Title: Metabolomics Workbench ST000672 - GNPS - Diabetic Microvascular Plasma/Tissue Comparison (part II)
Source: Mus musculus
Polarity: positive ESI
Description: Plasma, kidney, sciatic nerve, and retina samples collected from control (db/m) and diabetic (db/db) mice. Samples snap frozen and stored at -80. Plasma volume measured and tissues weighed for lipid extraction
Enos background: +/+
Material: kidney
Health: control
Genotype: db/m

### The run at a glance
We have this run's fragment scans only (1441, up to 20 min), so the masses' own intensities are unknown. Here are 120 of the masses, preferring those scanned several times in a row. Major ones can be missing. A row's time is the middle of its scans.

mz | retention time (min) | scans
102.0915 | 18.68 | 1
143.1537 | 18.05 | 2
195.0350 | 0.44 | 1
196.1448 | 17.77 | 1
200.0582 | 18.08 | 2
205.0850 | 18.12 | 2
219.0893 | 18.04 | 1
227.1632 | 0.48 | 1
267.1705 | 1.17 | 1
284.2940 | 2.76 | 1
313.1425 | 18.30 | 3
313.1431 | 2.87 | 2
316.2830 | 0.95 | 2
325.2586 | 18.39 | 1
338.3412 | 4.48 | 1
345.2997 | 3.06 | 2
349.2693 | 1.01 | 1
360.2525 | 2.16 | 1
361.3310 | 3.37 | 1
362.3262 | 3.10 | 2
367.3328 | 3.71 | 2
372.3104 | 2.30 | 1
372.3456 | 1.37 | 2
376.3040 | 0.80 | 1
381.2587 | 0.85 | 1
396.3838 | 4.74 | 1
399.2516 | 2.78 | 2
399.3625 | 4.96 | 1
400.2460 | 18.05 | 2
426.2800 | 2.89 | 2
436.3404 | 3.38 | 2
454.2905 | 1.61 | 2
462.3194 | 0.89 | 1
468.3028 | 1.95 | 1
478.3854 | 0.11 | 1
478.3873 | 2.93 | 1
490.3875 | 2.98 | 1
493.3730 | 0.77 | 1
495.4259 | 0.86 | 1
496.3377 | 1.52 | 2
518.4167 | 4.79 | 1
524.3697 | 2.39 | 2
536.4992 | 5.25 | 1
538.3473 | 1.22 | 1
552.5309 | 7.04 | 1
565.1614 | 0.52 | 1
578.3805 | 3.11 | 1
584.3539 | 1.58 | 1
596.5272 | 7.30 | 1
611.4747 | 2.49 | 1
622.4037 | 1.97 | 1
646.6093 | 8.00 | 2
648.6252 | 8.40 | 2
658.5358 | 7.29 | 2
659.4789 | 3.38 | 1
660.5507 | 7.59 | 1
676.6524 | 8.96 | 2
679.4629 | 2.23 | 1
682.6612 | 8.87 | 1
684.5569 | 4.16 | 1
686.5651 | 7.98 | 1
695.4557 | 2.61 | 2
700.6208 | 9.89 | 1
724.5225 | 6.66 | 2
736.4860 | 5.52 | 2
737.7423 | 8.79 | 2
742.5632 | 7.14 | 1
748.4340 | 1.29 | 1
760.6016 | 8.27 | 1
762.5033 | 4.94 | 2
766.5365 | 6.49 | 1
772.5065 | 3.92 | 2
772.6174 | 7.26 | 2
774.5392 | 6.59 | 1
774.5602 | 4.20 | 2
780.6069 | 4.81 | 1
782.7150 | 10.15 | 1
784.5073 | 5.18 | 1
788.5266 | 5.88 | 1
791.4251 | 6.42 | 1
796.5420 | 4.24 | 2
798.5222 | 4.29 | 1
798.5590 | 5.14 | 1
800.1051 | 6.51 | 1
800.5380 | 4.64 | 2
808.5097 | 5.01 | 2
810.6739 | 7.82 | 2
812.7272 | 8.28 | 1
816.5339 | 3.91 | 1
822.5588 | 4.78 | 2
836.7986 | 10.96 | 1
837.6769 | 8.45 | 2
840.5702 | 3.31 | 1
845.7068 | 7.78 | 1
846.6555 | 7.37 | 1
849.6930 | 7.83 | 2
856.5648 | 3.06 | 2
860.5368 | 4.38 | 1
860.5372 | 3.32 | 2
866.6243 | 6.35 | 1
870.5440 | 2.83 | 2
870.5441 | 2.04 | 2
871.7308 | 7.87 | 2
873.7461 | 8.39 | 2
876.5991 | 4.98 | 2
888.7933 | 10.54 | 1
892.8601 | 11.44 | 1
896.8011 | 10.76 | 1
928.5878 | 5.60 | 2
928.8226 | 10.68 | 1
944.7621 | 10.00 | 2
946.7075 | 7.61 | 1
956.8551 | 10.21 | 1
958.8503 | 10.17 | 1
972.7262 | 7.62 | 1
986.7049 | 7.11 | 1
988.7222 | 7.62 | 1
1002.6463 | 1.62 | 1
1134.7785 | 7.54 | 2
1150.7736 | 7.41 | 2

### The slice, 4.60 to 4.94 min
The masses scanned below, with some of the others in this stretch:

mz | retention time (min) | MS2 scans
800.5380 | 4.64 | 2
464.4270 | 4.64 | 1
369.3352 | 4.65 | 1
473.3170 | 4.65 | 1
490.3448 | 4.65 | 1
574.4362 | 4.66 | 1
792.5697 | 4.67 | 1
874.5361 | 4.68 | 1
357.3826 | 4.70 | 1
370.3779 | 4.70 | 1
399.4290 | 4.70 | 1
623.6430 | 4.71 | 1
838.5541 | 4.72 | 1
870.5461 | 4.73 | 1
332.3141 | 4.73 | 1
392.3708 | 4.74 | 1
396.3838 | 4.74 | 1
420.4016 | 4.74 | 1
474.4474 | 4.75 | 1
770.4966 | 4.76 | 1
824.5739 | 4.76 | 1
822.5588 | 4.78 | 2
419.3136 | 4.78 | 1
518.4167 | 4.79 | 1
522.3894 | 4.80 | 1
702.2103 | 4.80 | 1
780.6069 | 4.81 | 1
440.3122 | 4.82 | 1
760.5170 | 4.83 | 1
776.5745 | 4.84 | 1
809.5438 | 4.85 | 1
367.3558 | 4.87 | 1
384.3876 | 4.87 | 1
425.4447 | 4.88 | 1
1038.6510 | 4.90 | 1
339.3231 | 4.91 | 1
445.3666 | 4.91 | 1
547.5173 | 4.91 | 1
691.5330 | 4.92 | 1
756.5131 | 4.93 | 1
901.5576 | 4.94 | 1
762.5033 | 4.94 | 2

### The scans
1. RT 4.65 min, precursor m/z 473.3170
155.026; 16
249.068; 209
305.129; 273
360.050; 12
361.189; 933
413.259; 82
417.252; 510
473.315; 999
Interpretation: Ion C29H46O3P+, likely [M+H]+ of C29H45O3P; structure open.
Structure candidates for C29H45O3P [M+H]+, most likely first:
  CC(C)(C)c1ccc(OP(C)(=O)Oc2ccc(C(C)(C)C)cc2C(C)(C)C)c(C(C)(C)C)c1: 25%
  bis(2,4-ditert-butylphenyl) methyl phosphite, COP(Oc1ccc(C(C)(C)C)cc1C(C)(C)C)Oc1ccc(C(C)(C)C)cc1C(C)(C)C: 14%
  Cc1cc(C(C)(C)C)c(OP(O)Oc2ccc(C(C)(C)C)cc2C(C)(C)C)c(C(C)(C)C)c1: 11%
  something else: 50%
Peaks:
  305.129 C17H22O3P+
  361.189 C21H30O3P+
  417.252 C25H38O3P+
  473.315 C29H46O3P+ precursor

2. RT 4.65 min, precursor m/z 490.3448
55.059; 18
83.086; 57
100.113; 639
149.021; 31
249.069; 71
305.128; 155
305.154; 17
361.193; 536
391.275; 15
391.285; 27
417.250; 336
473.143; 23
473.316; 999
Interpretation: Comes out with scan 1, and the two masses fit one molecule, C29H45O3P, as [M+H]+ there and [M+NH4]+ here. So this ion is probably C29H49NO3P+.
Peaks:
  83.086 C6H11+
  305.128 C17H22O3P+
  361.193 C21H30O3P+
  473.316 C29H46O3P+

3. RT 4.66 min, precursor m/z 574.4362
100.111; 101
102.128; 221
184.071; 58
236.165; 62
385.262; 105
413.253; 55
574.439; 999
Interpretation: Small ions: 102.128 C6H16N+, 100.111 C6H14N+.

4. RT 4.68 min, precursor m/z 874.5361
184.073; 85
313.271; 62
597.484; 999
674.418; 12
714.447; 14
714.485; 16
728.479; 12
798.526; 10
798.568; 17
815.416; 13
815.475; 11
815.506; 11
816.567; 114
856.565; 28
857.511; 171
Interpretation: Lipid: PI 36:5 (C45H77O13P, [M+NH4]+). Sum composition; the individual chains are not resolved.
Peaks:
  313.271 C19H37O3+
  857.511 C45H78O13P+

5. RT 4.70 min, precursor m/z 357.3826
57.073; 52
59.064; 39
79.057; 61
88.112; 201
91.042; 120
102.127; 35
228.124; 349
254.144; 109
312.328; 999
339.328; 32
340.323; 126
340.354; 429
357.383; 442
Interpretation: Mass differences fit C2H7N to 312.328. Small ions: 88.112 C5H14N+.

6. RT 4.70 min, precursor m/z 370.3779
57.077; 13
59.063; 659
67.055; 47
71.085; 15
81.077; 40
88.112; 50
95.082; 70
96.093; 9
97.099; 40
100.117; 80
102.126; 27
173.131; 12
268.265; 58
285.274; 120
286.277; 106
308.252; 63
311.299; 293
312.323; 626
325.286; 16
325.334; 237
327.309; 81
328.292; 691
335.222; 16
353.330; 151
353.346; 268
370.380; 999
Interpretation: Small ions: 88.112 C5H14N+, 67.055 C5H7+.

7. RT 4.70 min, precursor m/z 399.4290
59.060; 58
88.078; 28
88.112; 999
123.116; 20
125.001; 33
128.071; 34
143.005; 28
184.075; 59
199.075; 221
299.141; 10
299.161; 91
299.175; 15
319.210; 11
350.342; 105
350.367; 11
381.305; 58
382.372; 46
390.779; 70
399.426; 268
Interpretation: Ranked ion formulas (unconfirmed): C25H55N2O+, score 0.11. Small ions: 88.112 C5H14N+, 59.060 C2H7N2+.

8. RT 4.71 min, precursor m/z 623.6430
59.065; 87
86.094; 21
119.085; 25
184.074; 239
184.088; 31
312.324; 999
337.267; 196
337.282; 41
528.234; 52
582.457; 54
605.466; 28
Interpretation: Ion formula C40H83N2O2+; adduct and structure open. This scan alone may not settle the call.
Peaks:
  312.324 C20H42NO+

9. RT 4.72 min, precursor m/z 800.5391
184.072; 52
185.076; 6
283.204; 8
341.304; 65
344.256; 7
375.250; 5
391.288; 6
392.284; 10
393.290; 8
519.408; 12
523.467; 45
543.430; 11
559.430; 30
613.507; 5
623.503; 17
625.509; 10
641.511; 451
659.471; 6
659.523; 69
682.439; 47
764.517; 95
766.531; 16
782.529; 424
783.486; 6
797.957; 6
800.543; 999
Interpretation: Tentative composition C43H79NO10P+. Likely class: Glycerophospholipids.
Peaks:
  341.304 C21H41O3+
  659.523 C41H71O6+
  682.439 C37H65NO8P+
  764.517 C43H75NO8P+
  782.529 C43H77NO9P+
  800.543 C43H79NO10P+ precursor

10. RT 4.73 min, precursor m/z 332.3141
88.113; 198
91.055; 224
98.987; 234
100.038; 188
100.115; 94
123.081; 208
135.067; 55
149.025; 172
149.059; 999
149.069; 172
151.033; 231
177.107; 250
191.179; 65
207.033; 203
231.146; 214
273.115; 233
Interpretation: Small ions: 123.081 C8H11O+, 88.113 C5H14N+.

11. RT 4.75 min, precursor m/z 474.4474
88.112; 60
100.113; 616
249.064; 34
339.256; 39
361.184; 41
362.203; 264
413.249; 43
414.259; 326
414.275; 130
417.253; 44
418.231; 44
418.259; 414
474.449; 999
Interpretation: Small ions: 100.113 C6H14N+, 88.112 C5H14N+.

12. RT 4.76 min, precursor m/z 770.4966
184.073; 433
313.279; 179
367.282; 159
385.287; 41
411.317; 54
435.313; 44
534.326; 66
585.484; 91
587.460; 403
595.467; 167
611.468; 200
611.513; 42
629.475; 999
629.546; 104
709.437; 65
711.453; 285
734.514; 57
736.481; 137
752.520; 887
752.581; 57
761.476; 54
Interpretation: Tentative composition C41H73NO10P+. This scan alone may not settle the call.

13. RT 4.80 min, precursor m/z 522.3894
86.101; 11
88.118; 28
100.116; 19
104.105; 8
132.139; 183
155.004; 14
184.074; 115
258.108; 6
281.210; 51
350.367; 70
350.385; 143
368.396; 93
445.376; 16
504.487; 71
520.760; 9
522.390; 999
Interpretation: Tentative composition C27H57NO6P+.

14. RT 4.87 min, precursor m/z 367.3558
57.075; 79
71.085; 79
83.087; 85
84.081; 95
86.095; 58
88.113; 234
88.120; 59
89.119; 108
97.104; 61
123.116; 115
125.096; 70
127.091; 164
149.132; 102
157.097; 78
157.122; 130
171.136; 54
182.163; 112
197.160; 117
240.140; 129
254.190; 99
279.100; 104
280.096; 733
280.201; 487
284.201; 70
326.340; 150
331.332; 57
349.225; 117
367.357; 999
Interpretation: Small ions: 88.113 C5H14N+, 86.095 C5H12N+, 84.081 C5H10N+, 71.085 C5H11+.

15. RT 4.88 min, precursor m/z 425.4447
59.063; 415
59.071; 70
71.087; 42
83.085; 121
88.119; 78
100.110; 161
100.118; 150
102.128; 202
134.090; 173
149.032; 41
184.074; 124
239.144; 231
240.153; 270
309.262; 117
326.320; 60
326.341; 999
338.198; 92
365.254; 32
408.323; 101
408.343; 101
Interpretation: Small ions: 102.128 C6H16N+, 83.085 C6H11+.

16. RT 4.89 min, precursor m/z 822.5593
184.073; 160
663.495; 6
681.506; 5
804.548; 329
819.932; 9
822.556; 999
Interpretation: Ion C46H81NO9P+, likely [M+H]+ of C46H80NO9P; structure open. Likely class: Glycerophospholipids. This scan alone may not settle the call.
Peaks:
  804.548 C46H79NO8P+
  822.556 C46H81NO9P+ precursor

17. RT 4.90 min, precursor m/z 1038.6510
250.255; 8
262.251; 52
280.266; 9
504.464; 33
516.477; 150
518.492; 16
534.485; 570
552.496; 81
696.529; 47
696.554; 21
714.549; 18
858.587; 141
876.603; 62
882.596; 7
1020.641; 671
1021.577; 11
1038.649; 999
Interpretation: Ion C52H96NO19+, likely [M+H]+ of C52H95NO19; structure open. Likely class: Sphingolipids.
Peaks:
  262.251 C18H32N+
  504.464 C29H62NO5+
  516.477 C34H62NO2+
  696.529 C36H74NO11+
  858.587 C46H84NO13+
  876.603 C46H86NO14+
  1020.641 C52H94NO18+
  1038.649 C52H96NO19+ precursor

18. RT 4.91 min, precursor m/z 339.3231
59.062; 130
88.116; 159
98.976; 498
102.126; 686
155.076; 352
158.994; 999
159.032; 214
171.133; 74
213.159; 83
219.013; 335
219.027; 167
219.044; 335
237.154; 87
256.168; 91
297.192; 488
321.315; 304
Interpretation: Tentative composition C22H43O2+. This ion alone may not settle the call.

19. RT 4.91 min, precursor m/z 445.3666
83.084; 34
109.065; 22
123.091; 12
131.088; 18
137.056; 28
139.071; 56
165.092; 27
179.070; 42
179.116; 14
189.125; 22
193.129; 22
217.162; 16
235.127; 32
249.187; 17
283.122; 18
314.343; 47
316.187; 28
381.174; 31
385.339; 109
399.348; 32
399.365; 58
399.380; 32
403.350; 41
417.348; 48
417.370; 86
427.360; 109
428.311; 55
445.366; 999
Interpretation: Tentative composition C29H49O3+. This scan alone may not settle the call.

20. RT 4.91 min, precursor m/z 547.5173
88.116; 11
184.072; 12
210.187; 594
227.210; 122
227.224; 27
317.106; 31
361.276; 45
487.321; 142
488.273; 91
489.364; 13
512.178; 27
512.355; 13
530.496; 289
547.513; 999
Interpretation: Tentative composition C35H67N2O2+.
Peaks:
  210.187 C13H24NO+
  227.210 C13H27N2O+
  530.496 C35H64NO2+
  547.513 C35H67N2O2+ precursor

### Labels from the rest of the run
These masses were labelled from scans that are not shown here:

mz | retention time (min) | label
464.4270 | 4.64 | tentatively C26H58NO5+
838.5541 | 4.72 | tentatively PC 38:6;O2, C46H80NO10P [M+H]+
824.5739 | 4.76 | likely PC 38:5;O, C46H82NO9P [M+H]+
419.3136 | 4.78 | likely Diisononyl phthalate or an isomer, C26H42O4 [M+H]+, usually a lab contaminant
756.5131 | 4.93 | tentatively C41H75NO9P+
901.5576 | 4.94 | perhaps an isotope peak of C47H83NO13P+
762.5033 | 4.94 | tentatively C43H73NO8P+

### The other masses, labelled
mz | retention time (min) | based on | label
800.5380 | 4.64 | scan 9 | tentatively C43H79NO10P+
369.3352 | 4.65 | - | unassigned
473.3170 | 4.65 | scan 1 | probably C29H45O3P [M+H]+
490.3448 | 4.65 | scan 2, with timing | probably [M+NH4]+ of the molecule that gives 473.3170 (C29H45O3P)
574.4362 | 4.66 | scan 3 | unassigned
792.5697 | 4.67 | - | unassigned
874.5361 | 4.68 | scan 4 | PI 36:5, C45H77O13P [M+NH4]+
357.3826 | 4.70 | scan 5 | unassigned
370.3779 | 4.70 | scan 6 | unassigned
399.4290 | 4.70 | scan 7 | unassigned
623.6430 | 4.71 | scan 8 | probably C40H83N2O2+
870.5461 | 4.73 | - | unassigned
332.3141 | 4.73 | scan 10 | unassigned
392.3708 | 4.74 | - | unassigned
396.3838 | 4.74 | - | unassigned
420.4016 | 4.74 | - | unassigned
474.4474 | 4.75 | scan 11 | unassigned
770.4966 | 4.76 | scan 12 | tentatively C41H73NO10P+
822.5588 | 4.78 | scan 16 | probably C46H80NO9P [M+H]+
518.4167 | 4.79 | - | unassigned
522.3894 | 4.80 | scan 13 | tentatively C27H57NO6P+
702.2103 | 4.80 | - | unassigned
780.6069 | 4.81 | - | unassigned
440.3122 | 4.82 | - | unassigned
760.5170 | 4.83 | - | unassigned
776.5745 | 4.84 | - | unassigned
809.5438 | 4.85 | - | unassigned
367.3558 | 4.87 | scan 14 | unassigned
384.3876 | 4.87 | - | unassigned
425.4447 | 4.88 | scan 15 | unassigned
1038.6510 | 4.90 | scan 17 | probably C52H95NO19 [M+H]+
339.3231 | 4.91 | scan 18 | tentatively C22H43O2+
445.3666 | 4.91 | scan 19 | tentatively C29H49O3+
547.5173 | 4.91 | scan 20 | tentatively C35H67N2O2+
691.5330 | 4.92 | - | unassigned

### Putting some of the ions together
- At 4.65 min, 2 masses probably come from one molecule, C29H45O3P: 473.3170 [M+H]+ and 490.3448 [M+NH4]+.